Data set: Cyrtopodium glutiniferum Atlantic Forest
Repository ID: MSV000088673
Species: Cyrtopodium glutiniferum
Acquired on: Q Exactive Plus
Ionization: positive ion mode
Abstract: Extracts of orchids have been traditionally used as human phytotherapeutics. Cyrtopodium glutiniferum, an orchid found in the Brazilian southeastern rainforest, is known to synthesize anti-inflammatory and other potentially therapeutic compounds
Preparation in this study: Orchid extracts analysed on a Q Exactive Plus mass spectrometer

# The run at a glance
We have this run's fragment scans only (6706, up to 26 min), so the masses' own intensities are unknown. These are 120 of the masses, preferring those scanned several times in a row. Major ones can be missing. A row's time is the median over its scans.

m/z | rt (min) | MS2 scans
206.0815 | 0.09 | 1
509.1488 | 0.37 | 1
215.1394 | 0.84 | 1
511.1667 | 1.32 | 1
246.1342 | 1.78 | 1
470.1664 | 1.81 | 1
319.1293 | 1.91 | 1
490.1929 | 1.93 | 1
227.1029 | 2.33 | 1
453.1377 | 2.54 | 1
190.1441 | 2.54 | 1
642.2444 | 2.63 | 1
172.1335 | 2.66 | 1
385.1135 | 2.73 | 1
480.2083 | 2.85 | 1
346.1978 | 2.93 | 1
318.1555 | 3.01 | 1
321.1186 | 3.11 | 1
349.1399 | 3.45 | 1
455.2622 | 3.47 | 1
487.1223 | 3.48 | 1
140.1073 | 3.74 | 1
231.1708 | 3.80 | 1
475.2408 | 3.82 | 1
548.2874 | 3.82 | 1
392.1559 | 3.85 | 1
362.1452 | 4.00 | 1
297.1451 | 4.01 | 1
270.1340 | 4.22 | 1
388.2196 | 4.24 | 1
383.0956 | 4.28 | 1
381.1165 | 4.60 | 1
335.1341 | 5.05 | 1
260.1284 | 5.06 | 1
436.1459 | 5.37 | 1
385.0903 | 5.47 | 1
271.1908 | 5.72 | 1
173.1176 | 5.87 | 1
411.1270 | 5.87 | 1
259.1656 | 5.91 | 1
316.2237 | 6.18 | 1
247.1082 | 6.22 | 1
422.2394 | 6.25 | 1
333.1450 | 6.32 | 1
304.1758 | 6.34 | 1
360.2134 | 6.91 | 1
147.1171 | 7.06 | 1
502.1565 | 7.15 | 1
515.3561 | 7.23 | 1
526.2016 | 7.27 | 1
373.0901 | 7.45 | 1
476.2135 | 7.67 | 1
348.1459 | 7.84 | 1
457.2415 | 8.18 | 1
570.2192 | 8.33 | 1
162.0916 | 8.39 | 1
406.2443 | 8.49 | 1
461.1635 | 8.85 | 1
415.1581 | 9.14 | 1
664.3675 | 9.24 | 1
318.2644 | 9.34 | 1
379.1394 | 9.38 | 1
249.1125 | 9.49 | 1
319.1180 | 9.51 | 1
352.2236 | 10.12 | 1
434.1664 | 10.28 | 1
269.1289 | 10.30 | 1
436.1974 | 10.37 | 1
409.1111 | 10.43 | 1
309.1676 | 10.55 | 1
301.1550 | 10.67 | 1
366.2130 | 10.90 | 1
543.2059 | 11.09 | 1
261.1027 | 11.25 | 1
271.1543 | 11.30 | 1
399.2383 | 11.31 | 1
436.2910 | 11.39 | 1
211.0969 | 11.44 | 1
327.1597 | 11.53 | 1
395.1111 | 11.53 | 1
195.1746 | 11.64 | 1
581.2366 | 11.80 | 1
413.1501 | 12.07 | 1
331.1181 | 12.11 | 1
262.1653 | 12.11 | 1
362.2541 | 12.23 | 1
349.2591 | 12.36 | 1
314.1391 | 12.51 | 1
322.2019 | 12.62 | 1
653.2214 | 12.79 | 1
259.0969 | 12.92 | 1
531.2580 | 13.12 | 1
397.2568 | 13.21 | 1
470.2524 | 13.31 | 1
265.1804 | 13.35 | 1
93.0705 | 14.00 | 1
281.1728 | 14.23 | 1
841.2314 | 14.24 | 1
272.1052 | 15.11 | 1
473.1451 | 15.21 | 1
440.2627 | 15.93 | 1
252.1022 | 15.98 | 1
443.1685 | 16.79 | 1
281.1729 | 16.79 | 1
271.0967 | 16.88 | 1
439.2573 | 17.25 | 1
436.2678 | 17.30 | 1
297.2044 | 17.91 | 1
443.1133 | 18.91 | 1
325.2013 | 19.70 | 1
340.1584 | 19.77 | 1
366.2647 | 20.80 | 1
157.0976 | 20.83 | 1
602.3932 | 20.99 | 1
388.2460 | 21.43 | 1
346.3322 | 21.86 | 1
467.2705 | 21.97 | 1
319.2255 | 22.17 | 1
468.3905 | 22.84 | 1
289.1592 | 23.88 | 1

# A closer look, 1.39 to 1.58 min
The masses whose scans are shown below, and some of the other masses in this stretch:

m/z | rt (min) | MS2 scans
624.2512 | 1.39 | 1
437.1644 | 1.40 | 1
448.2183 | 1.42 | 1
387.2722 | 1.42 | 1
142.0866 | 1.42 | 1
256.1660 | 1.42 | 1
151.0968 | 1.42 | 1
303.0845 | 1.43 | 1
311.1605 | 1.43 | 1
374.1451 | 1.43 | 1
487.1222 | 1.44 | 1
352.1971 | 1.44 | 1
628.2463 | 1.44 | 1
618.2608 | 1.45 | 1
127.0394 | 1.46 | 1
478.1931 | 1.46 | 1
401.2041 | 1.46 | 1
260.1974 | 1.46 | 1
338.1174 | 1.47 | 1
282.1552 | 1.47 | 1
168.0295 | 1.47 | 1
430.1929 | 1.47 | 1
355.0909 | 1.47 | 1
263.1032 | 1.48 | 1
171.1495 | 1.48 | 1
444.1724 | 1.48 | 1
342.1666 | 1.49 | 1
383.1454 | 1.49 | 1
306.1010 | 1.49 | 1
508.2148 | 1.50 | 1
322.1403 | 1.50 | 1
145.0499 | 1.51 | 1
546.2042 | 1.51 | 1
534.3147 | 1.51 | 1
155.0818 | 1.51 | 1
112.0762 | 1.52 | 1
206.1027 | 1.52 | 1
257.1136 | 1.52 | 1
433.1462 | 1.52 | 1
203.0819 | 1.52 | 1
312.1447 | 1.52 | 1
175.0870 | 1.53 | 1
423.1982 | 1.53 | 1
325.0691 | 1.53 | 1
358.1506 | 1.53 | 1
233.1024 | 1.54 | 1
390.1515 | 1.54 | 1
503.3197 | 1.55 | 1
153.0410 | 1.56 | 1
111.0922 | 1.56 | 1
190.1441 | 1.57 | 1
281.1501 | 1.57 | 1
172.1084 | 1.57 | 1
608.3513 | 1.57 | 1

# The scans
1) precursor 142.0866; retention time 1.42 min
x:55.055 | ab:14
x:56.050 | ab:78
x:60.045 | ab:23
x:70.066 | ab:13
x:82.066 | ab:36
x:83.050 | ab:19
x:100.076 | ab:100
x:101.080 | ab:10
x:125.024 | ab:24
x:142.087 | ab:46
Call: Composition C7H12NO2+; not identified further. Confidence 1.00.
Annotated peaks: 142.087: C7H12NO2+ precursor | 100.076: C5H10NO+ loss of C2H2O | 83.050: C5H7O+ loss of C2H5NO | 82.066: C5H8N+ loss of C2H4O2 | 70.066: C4H8N+ loss of C3H4O2 | 60.045: C2H6NO+ loss of C5H6O | 56.050: C3H6N+ loss of C4H6O2 | 55.055: C4H7+ loss of C3H5NO2

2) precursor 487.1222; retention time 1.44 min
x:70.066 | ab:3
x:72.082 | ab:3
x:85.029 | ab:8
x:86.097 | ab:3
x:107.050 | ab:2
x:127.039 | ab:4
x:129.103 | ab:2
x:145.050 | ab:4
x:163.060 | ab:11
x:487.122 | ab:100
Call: Fragments with one fitting formula: 129.103 C6H13N2O+, 127.039 C6H7O3+, 107.050 C7H7O+, 86.097 C5H12N+, 85.029 C4H5O2+, 72.082 C4H10N+, 70.066 C4H8N+.

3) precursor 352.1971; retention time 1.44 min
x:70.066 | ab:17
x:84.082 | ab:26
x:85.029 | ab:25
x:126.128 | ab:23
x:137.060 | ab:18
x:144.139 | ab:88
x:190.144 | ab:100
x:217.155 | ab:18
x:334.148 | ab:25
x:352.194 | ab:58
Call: Neutral losses: C6H10O5 to 190.144. Tentative formulas, best first: C15H30NO8+ 0.70. Under C15H30NO8+: fragments: 190.144 C9H20NO3+, 137.060 C8H9O2+, 85.029 C4H5O2+.

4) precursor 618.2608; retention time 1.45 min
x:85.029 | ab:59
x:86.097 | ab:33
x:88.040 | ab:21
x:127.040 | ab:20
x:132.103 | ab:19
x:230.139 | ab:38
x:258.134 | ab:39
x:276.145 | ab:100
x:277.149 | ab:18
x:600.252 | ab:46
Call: Likely formula C24H43NO17 ([M+H]+, ion C24H44NO17+). Confidence 0.96.
Annotated peaks: 600.252: C24H42NO16+ loss of H2O | 276.145: C12H22NO6+ | 258.134: C12H20NO5+ | 230.139: C11H20NO4+ | 132.103: C6H14NO2+ | 127.040: C6H7O3+ | 88.040: C3H6NO2+ | 86.097: C5H12N+ | 85.029: C4H5O2+

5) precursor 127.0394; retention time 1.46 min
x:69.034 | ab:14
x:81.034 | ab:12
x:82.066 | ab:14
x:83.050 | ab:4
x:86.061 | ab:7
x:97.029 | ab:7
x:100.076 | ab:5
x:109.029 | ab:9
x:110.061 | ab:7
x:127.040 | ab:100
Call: Composition C6H7O3+; not identified further. Confidence 0.98.
Annotated peaks: 127.040: C6H7O3+ precursor | 109.029: C6H5O2+ loss of H2O | 97.029: C5H5O2+ loss of CH2O | 83.050: C5H7O+ loss of CO2 | 81.034: C5H5O+ loss of CH2O2 | 69.034: C4H5O+ loss of C2H2O2

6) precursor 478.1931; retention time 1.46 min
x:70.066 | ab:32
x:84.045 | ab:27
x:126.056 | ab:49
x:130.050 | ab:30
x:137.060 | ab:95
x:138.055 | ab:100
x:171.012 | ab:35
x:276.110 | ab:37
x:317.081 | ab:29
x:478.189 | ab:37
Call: Tentative composition C20H32NO12+. Confidence 0.81.
Annotated peaks: 478.189: C20H32NO12+ precursor | 276.110: C11H18NO7+ | 138.055: C7H8NO2+ | 137.060: C8H9O2+ | 130.050: C5H8NO3+ | 126.056: C6H8NO2+ | 84.045: C4H6NO+ | 70.066: C4H8N+

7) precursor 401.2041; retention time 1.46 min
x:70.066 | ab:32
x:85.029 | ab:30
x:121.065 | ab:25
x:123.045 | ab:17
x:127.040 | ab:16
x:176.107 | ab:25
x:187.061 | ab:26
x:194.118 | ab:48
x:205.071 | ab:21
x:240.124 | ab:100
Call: Fragments with one fitting formula: 127.040 C6H7O3+, 123.045 C7H7O2+, 121.065 C8H9O+, 85.029 C4H5O2+, 70.066 C4H8N+. Tentative formulas, best first: C17H29N4O7+ 0.35.

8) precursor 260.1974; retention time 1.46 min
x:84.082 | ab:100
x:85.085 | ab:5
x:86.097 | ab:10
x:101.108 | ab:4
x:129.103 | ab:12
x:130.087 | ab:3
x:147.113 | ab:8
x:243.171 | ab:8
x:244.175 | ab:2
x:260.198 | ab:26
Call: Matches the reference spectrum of H-Lys-Leu-OH. Formula C12H25N3O3, ion [M+H]+, structure CC(C)CC(NC(=O)C(N)CCCCN)C(=O)O. No standard was run, so an isomer is possible.
Annotated peaks: 260.198: C12H26N3O3+ precursor | 243.171: C12H23N2O3+ loss of NH3 | 147.113: C6H15N2O2+ loss of C6H11NO | 130.087: C6H12NO2+ loss of C6H14N2O | 129.103: C6H13N2O+ loss of C6H13NO2 | 101.108: C5H13N2+ loss of C7H13NO3 | 86.097: C5H12N+ loss of C7H14N2O3 | 84.082: C5H10N+ loss of C7H16N2O3

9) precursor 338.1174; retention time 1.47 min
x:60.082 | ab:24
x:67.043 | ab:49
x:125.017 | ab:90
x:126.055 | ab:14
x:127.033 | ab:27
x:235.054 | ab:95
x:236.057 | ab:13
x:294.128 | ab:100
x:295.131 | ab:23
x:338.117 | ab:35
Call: Neutral losses: CO2 to 294.128. Tentative formulas, best first: C15H20N3O4S+ 0.64. If right, neutral C15H19N3O4S, [M+H]+. Under C15H20N3O4S+: fragments: 294.128 C14H20N3O2S+, 235.054 C11H11N2O2S+, 127.033 C5H7N2S+, 126.055 C6H8NO2+, 125.017 C5H5N2S+, 60.082 C3H10N+.

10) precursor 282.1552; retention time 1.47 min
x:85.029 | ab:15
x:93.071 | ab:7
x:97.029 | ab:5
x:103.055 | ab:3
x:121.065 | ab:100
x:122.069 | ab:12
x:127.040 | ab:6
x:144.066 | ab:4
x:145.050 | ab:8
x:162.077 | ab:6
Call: Likely formula C11H20O7 ([M+NH4]+, ion C11H24NO7+). Confidence 0.86.
Possible structures for C11H20O7 [M+NH4]+ (probability): CC(C)CC(=O)OC1OC(CO)C(O)C(O)C1O, p=0.06 | CC(=CCOC1OC(CO)C(O)C(O)C1O)CO, p=0.06 | not listed, p=0.88
Annotated peaks: 162.077: C6H12NO4+ loss of C5H12O3 | 145.050: C6H9O4+ | 127.040: C6H7O3+ | 121.065: C8H9O+ | 97.029: C5H5O2+ | 93.071: C7H9+ | 85.029: C4H5O2+

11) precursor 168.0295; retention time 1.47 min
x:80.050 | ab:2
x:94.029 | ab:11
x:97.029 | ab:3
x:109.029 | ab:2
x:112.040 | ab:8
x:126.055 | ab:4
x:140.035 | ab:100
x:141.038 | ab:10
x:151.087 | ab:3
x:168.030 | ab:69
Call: Composition C7H6NO4+; not identified further. Confidence 1.00.
Annotated peaks: 168.030: C7H6NO4+ precursor | 140.035: C6H6NO3+ loss of CO | 112.040: C5H6NO2+ loss of C2O2 | 94.029: C5H4NO+ loss of C2H2O3

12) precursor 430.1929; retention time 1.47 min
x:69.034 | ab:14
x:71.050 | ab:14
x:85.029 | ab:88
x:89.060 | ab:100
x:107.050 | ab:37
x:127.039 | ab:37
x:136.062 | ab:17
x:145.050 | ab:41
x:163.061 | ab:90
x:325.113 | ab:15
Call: Likely formula C16H28O12 ([M+NH4]+, ion C16H32NO12+). Confidence 0.98.
Annotated peaks: 163.061: C6H11O5+ | 145.050: C6H9O4+ | 127.039: C6H7O3+ | 107.050: C7H7O+ | 89.060: C4H9O2+ | 85.029: C4H5O2+ | 71.050: C4H7O+ | 69.034: C4H5O+

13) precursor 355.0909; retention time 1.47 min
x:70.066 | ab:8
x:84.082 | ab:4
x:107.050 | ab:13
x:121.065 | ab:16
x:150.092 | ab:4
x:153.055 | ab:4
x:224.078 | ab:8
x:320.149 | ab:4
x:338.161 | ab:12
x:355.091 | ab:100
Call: Fragments with one fitting formula: 150.092 C9H12NO+, 121.065 C8H9O+, 107.050 C7H7O+, 84.082 C5H10N+.

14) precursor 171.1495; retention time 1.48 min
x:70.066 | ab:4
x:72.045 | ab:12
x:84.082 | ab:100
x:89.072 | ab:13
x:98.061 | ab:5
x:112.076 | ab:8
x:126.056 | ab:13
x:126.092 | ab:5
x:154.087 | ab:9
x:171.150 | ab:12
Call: Likely formula C9H18N2O ([M+H]+, ion C9H19N2O+). Confidence 0.93.
Annotated peaks: 171.150: C9H19N2O+ precursor | 126.092: C7H12NO+ loss of C2H7N | 112.076: C6H10NO+ loss of C3H9N | 98.061: C5H8NO+ loss of C4H11N | 89.072: C3H9N2O+ loss of C6H10 | 84.082: C5H10N+ loss of C4H9NO | 72.045: C3H6NO+ loss of C6H13N | 70.066: C4H8N+ loss of C5H11NO

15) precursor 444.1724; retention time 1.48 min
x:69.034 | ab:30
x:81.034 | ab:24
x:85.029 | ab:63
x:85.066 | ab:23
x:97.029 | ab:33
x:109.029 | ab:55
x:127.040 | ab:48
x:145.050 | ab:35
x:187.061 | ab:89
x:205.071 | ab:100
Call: Likely formula C16H26O13 ([M+NH4]+, ion C16H30NO13+). Confidence 0.98.
Possible structures for C16H26O13 [M+NH4]+ (probability): CC(=O)OCC1OC(OC2OC(COC(C)=O)C(O)C(O)C2O)C(O)C(O)C1O, p=0.10 | CC(=O)OCC1OC(OC2C(COC(C)=O)OC(O)C(O)C2O)C(O)C(O)C1O, p=0.05 | 6',6''-diacetyl-beta-sophorose, CC(=O)OCC1OC(OC2C(O)OC(COC(C)=O)C(O)C2O)C(O)C(O)C1O, p=0.04 | not listed, p=0.81
Annotated peaks: 205.071: C8H13O6+ | 187.061: C8H11O5+ | 145.050: C6H9O4+ | 127.040: C6H7O3+ | 109.029: C6H5O2+ | 97.029: C5H5O2+ | 85.066: C5H9O+ | 85.029: C4H5O2+ | 81.034: C5H5O+ | 69.034: C4H5O+

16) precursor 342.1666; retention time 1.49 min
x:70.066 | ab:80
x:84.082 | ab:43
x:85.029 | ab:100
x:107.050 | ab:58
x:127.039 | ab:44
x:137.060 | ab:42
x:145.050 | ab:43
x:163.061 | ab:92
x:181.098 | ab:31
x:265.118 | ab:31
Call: Tentative formulas, best first: C15H24N3O6+ 0.51. If right, neutral C15H23N3O6, [M+H]+. Under C15H24N3O6+: assigned product ions: 181.098 C9H13N2O2+, 163.061 C6H11O5+, 145.050 C6H9O4+, 137.060 C8H9O2+, 127.039 C6H7O3+, 107.050 C7H7O+, 85.029 C4H5O2+, 84.082 C5H10N+, 70.066 C4H8N+.

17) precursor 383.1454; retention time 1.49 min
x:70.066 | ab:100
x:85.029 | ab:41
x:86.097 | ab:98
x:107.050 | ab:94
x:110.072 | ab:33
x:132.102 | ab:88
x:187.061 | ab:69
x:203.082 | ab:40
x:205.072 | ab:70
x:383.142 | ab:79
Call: Neutral losses: C6H12O6 to 203.082. Fragments with one fitting formula: 132.102 C6H14NO2+, 110.072 C5H8N3+, 107.050 C7H7O+, 86.097 C5H12N+, 85.029 C4H5O2+.

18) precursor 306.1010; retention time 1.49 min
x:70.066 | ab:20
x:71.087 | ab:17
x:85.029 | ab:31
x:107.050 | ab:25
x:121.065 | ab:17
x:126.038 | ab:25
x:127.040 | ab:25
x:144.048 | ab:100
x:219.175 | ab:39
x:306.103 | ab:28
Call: Likely formula C12H19NO6S ([M+H]+, ion C12H20NO6S+). Confidence 0.84.
Possible structures for C12H19NO6S [M+H]+ (probability): Cc1ncsc1CCOC1OC(CO)C(O)C(O)C1O (in silico), p=0.19 | not listed, p=0.81
Annotated peaks: 306.103: C12H20NO6S+ precursor | 144.048: C6H10NOS+ loss of C6H10O5 | 127.040: C6H7O3+ loss of C6H13NO3S | 126.038: C6H8NS+ loss of C6H12O6 | 121.065: C8H9O+ loss of C4H11NO5S | 107.050: C7H7O+ loss of C5H13NO5S | 85.029: C4H5O2+ | 71.087: C5H11+ | 70.066: C4H8N+

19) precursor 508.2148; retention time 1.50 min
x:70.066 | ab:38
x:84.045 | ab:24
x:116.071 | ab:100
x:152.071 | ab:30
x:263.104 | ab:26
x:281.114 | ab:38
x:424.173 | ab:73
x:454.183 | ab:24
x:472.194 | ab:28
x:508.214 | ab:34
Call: Likely formula C20H33N3O12 ([M+H]+, ion C20H34N3O12+). Confidence 0.82.
Possible structures for C20H33N3O12 [M+H]+ (probability): CC(O)C(NCC(=O)C(O)C(O)C(O)CO)C(=O)NC(CCC(=O)O)C(=O)N1CCCC1C(=O)O (in silico), p=0.05 | CC(O)C(NC(=O)C(CCC(=O)O)NCC(=O)C(O)C(O)C(O)CO)C(=O)N1CCCC1C(=O)O (in silico), p=0.05 | not listed, p=0.90
Annotated peaks: 508.214: C20H34N3O12+ precursor | 472.194: C20H30N3O10+ loss of 2 H2O | 454.183: C17H30N2O12+• | 424.173: C19H26N3O8+ | 281.114: C13H17N2O5+ | 263.104: C13H15N2O4+ | 152.071: C8H10NO2+ | 116.071: C5H10NO2+ | 84.045: C4H6NO+ | 70.066: C4H8N+

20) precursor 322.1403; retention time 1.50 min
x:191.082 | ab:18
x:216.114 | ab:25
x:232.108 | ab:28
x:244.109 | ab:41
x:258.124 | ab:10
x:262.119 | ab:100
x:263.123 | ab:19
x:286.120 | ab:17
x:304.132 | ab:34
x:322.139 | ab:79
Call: Neutral losses: 2 H2O to 286.120, C2H4O2 to 262.119, CH2O2 + H2O to 258.124.

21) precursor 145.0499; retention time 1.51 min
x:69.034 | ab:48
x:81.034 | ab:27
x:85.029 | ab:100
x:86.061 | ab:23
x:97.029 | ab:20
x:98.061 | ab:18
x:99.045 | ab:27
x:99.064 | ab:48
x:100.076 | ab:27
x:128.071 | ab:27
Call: Composition C6H9O4+; not identified further. Confidence 1.00.
Annotated peaks: 99.045: C5H7O2+ loss of CH2O2 | 97.029: C5H5O2+ loss of CH4O2 | 85.029: C4H5O2+ loss of C2H4O2 | 81.034: C5H5O+ loss of CH2O2 + H2O | 69.034: C4H5O+ loss of C2H4O3

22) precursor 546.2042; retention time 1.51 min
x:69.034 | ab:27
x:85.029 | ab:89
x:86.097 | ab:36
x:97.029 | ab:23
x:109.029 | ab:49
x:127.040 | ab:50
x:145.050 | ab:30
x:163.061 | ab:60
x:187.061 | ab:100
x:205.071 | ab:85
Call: Composition C20H36NO16+; not identified further. Confidence 0.99.
Annotated peaks: 205.071: C8H13O6+ | 187.061: C8H11O5+ | 163.061: C6H11O5+ | 145.050: C6H9O4+ | 127.040: C6H7O3+ | 109.029: C6H5O2+ | 97.029: C5H5O2+ | 85.029: C4H5O2+ | 69.034: C4H5O+

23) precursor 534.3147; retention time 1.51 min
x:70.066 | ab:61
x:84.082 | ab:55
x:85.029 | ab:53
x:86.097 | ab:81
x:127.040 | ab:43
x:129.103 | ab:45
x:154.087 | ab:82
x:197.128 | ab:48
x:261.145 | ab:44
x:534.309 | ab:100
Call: Fragments with one fitting formula: 154.087 C8H12NO2+, 129.103 C6H13N2O+, 127.040 C6H7O3+, 86.097 C5H12N+, 85.029 C4H5O2+, 84.082 C5H10N+.

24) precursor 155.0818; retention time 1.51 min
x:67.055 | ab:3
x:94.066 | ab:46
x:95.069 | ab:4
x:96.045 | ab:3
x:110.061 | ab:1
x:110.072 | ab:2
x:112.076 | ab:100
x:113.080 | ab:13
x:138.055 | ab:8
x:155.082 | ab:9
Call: Likely formula C7H10N2O2 ([M+H]+, ion C7H11N2O2+). Confidence 0.80.
Annotated peaks: 155.082: C7H11N2O2+ precursor | 138.055: C7H8NO2+ loss of NH3 | 112.076: C6H10NO+ loss of HNCO | 94.066: C6H8N+ loss of CH3NO2

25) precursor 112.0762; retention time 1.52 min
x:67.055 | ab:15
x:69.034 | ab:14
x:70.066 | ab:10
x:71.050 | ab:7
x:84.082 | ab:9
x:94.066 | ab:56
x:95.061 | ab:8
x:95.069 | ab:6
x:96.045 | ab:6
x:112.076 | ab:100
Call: Likely formula C6H9NO ([M+H]+, ion C6H10NO+). Confidence 0.77.
Possible structures for C6H9NO [M+H]+ (probability): 5-imino-4-methylpent-3-en-2-one, CC(=O)C=C(C)C=N, p=0.08 | 5-iminohex-3-en-2-one, CC(=N)C=CC(C)=O, p=0.08 | not listed, p=0.84
Annotated peaks: 112.076: C6H10NO+ precursor | 96.045: C5H6NO+ loss of CH4 | 94.066: C6H8N+ loss of H2O | 84.082: C5H10N+ loss of CO | 71.050: C4H7O+ loss of C2H3N | 70.066: C4H8N+ loss of C2H2O | 69.034: C4H5O+ loss of C2H5N | 67.055: C5H7+ loss of CH3NO

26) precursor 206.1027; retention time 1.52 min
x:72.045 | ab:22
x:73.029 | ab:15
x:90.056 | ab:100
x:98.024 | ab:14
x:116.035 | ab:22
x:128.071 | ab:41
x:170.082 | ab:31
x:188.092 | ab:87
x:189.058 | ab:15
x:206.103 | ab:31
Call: Likely formula C8H15NO5 ([M+H]+, ion C8H16NO5+). Confidence 0.98.
Possible structures for C8H15NO5 [M+H]+ (probability): 3-[(2,3-dihydroxy-3-methylbutanoyl)amino]propanoic acid, CC(C)(O)C(O)C(=O)NCCC(=O)O, p=0.12 | 3-[(2,4-dihydroxy-3-methylbutanoyl)amino]propanoic acid, CC(CO)C(O)C(=O)NCCC(=O)O, p=0.05 | not listed, p=0.83
Annotated peaks: 206.103: C8H16NO5+ precursor | 188.092: C8H14NO4+ loss of H2O | 170.082: C8H12NO3+ loss of 2 H2O | 128.071: C6H10NO2+ loss of C2H6O3 | 116.035: C4H6NO3+ loss of C4H10O2 | 98.024: C4H4NO2+ | 90.056: C3H8NO2+ loss of C5H8O3 | 73.029: C3H5O2+ loss of C5H11NO3 | 72.045: C3H6NO+ loss of C5H10O4

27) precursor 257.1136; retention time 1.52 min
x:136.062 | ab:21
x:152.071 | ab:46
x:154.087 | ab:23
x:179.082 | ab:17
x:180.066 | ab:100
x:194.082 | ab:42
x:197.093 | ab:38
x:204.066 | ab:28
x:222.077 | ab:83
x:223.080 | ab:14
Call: Likely formula C11H16N2O5 ([M+H]+, ion C11H17N2O5+). Confidence 0.72.
Annotated peaks: 222.077: C11H12NO4+ loss of H2O + NH3 | 204.066: C11H10NO3+ loss of 2 H2O + NH3 | 197.093: C9H13N2O3+ loss of C2H4O2 | 194.082: C10H12NO3+ loss of CH5NO2 | 180.066: C9H10NO3+ loss of C2H7NO2 | 179.082: C9H11N2O2+ loss of C2H6O3 | 154.087: C8H12NO2+ loss of C3H5NO3 | 152.071: C8H10NO2+ loss of C3H7NO3

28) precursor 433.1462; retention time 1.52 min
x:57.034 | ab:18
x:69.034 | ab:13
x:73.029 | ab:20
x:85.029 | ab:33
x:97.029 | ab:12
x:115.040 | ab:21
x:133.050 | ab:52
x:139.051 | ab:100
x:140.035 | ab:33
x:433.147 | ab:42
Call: Tentative composition C17H25N2O11+. Confidence 0.65.
Annotated peaks: 433.147: C17H25N2O11+ precursor | 140.035: C6H6NO3+ | 139.051: C6H7N2O2+ | 133.050: C5H9O4+ | 115.040: C5H7O3+ | 97.029: C5H5O2+ | 85.029: C4H5O2+ | 73.029: C3H5O2+ | 69.034: C4H5O+ | 57.034: C3H5O+

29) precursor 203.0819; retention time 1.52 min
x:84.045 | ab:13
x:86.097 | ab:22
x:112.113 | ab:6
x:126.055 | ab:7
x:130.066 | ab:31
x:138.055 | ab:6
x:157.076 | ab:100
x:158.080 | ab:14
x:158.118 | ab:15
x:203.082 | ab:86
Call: Composition C11H11N2O2+; not identified further. Confidence 1.00.
Annotated peaks: 203.082: C11H11N2O2+ precursor | 157.076: C10H9N2+ loss of CH2O2 | 138.055: C7H8NO2+ loss of C4H3N | 130.066: C9H8N+ loss of C2H3NO2 | 126.055: C6H8NO2+ loss of C5H3N | 84.045: C4H6NO+ loss of C7H5NO

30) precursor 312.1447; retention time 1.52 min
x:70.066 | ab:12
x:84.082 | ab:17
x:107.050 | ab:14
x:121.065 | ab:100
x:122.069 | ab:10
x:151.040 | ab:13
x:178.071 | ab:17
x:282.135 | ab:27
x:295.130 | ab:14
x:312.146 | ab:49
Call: Tentative composition C15H22NO6+. Confidence 0.77.
Annotated peaks: 312.146: C15H22NO6+ precursor | 282.135: C14H20NO5+ loss of CH2O | 151.040: C8H7O3+ loss of C7H15NO3 | 121.065: C8H9O+ loss of C7H13NO5 | 107.050: C7H7O+ | 84.082: C5H10N+ | 70.066: C4H8N+

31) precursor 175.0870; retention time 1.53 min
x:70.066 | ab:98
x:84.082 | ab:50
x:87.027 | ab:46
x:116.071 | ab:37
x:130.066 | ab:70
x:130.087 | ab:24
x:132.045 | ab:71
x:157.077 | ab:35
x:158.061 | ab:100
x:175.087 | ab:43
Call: Tentative composition C10H11N2O+. Confidence 0.79.
Annotated peaks: 175.087: C10H11N2O+ precursor | 158.061: C10H8NO+ loss of NH3 | 157.077: C10H9N2+ loss of H2O | 132.045: C8H6NO+ loss of C2H5N | 130.066: C9H8N+ loss of CH3NO | 70.066: C4H8N+ loss of C6H3NO

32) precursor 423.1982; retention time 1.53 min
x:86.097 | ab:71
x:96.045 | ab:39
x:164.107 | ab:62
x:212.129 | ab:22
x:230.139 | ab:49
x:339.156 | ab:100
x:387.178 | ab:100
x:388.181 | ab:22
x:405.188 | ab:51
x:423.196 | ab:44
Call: Likely formula C17H30N2O10 ([M+H]+, ion C17H31N2O10+). Confidence 0.93. Class: Carboxylic acids and derivatives.
Possible structures for C17H30N2O10 [M+H]+ (probability): N-Fructosyl isoleucylglutamate, CCC(C)C(NCC1(O)OCC(O)C(O)C1O)C(=O)NC(CCC(=O)O)C(=O)O, p=0.14 | CC(C)CC(NCC(=O)C(O)C(O)C(O)CO)C(=O)NC(CCC(=O)O)C(=O)O (in silico), p=0.10 | not listed, p=0.76
Annotated peaks: 423.196: C17H31N2O10+ precursor | 405.188: C17H29N2O9+ loss of H2O | 387.178: C17H27N2O8+ loss of 2 H2O | 339.156: C16H23N2O6+ | 230.139: C11H20NO4+ loss of C6H11NO6 | 212.129: C11H18NO3+ | 164.107: C10H14NO+ | 96.045: C5H6NO+ | 86.097: C5H12N+

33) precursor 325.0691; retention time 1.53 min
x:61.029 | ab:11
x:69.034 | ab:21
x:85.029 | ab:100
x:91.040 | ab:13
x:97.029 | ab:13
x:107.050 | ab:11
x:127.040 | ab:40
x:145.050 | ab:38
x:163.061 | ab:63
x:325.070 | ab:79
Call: Tentative formulas, best first: C11H18O9P+ 0.74; C16H14NaO6+ 0.16. If right, neutral C11H17O9P, [M+H]+. Under C11H18O9P+: fragments: 163.061 C6H11O5+, 145.050 C6H9O4+, 127.040 C6H7O3+, 107.050 C7H7O+, 97.029 C5H5O2+, 91.040 C3H7O3+, 85.029 C4H5O2+, 69.034 C4H5O+, 61.029 C2H5O2+.

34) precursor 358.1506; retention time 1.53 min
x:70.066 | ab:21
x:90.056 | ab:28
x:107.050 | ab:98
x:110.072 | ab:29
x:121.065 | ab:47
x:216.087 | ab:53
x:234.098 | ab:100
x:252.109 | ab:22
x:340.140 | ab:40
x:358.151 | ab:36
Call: Composition C16H24NO8+; not identified further. Confidence 0.99.
Annotated peaks: 358.151: C16H24NO8+ precursor | 340.140: C16H22NO7+ loss of H2O | 252.109: C9H18NO7+ loss of C7H6O | 234.098: C9H16NO6+ loss of C7H8O2 | 216.087: C9H14NO5+ loss of C7H10O3 | 121.065: C8H9O+ | 107.050: C7H7O+ | 90.056: C3H8NO2+ | 70.066: C4H8N+

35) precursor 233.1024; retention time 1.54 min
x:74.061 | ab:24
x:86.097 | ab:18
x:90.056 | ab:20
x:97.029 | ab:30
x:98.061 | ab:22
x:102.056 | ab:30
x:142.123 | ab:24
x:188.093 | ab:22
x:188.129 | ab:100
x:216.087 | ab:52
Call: Fragments with one fitting formula: 102.056 C4H8NO2+, 98.061 C5H8NO+, 97.029 C5H5O2+, 90.056 C3H8NO2+, 86.097 C5H12N+, 74.061 C3H8NO+.

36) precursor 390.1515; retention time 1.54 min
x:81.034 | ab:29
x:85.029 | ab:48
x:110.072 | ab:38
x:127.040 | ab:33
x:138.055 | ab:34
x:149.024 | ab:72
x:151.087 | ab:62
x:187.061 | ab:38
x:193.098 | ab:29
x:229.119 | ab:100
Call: Tentative formulas, best first: C15H24N3O9+ 0.84. If right, neutral C15H23N3O9, [M+H]+. Under C15H24N3O9+: assigned ions: 229.119 C10H17N2O4+, 193.098 C10H13N2O2+, 187.061 C8H11O5+, 151.087 C8H11N2O+, 149.024 C8H5O3+, 138.055 C7H8NO2+, 127.040 C6H7O3+, 110.072 C5H8N3+, 85.029 C4H5O2+, 81.034 C5H5O+.

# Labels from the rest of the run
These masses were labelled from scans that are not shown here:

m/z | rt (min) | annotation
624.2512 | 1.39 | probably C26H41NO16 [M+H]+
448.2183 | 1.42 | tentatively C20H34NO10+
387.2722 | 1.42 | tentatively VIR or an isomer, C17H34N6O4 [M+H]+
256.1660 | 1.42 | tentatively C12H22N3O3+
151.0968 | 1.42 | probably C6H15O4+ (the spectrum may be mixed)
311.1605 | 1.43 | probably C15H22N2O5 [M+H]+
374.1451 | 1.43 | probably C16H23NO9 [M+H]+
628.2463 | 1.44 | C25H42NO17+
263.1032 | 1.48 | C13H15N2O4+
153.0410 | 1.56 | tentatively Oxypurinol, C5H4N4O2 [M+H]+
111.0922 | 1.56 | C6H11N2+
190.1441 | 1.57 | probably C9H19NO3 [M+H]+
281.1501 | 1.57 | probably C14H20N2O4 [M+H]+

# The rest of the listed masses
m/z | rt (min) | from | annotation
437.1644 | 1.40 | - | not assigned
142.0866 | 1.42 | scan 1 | C7H12NO2+
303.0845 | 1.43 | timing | probably [M+K]+ of the molecule that gives 282.1552 (C11H20O7)
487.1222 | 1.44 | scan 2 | not assigned
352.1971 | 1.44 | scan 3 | not assigned
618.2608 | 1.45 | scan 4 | probably C24H43NO17 [M+H]+
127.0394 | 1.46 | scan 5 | C6H7O3+
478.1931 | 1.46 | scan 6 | tentatively C20H32NO12+
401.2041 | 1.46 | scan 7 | not assigned
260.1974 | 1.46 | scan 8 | putatively H-Lys-Leu-OH or an isomer, C12H25N3O3 [M+H]+
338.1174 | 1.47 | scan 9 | not assigned
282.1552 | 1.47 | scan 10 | probably C11H20O7 [M+NH4]+
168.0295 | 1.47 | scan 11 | C7H6NO4+
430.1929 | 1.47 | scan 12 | probably C16H28O12 [M+NH4]+
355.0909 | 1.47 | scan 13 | not assigned
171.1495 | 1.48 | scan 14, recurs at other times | probably C9H18N2O [M+H]+ (perhaps background, or a peak's tail)
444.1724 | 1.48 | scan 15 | probably C16H26O13 [M+NH4]+
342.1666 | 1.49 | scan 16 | not assigned
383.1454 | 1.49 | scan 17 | not assigned
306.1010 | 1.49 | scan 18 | probably C12H19NO6S [M+H]+
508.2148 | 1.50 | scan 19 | probably C20H33N3O12 [M+H]+
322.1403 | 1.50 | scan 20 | not assigned
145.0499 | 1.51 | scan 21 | C6H9O4+
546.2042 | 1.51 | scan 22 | C20H36NO16+
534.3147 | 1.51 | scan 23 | not assigned
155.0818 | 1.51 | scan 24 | probably C7H10N2O2 [M+H]+
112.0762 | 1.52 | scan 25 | probably C6H9NO [M+H]+
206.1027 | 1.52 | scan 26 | probably C8H15NO5 [M+H]+
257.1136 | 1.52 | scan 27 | probably C11H16N2O5 [M+H]+
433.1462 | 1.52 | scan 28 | tentatively C17H25N2O11+
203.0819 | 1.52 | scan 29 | C11H11N2O2+
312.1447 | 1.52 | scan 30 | tentatively C15H22NO6+
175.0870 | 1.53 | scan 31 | tentatively C10H11N2O+
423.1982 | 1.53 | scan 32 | probably C17H30N2O10 [M+H]+
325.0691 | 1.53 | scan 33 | not assigned
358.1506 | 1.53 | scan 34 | C16H24NO8+
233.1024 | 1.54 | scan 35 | not assigned
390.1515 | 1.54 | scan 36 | not assigned
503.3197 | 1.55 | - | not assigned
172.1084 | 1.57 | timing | probably [M+NH4]+ of the molecule that gives 155.0818 (C7H10N2O2)
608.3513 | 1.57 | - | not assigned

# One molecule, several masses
- At 1.47 min, 2 masses probably come from one molecule, C11H20O7: 282.1552 [M+NH4]+ and 303.0845 [M+K]+.
- At 1.51 min, 2 masses probably come from one molecule, C7H10N2O2: 155.0818 [M+H]+ and 172.1084 [M+NH4]+.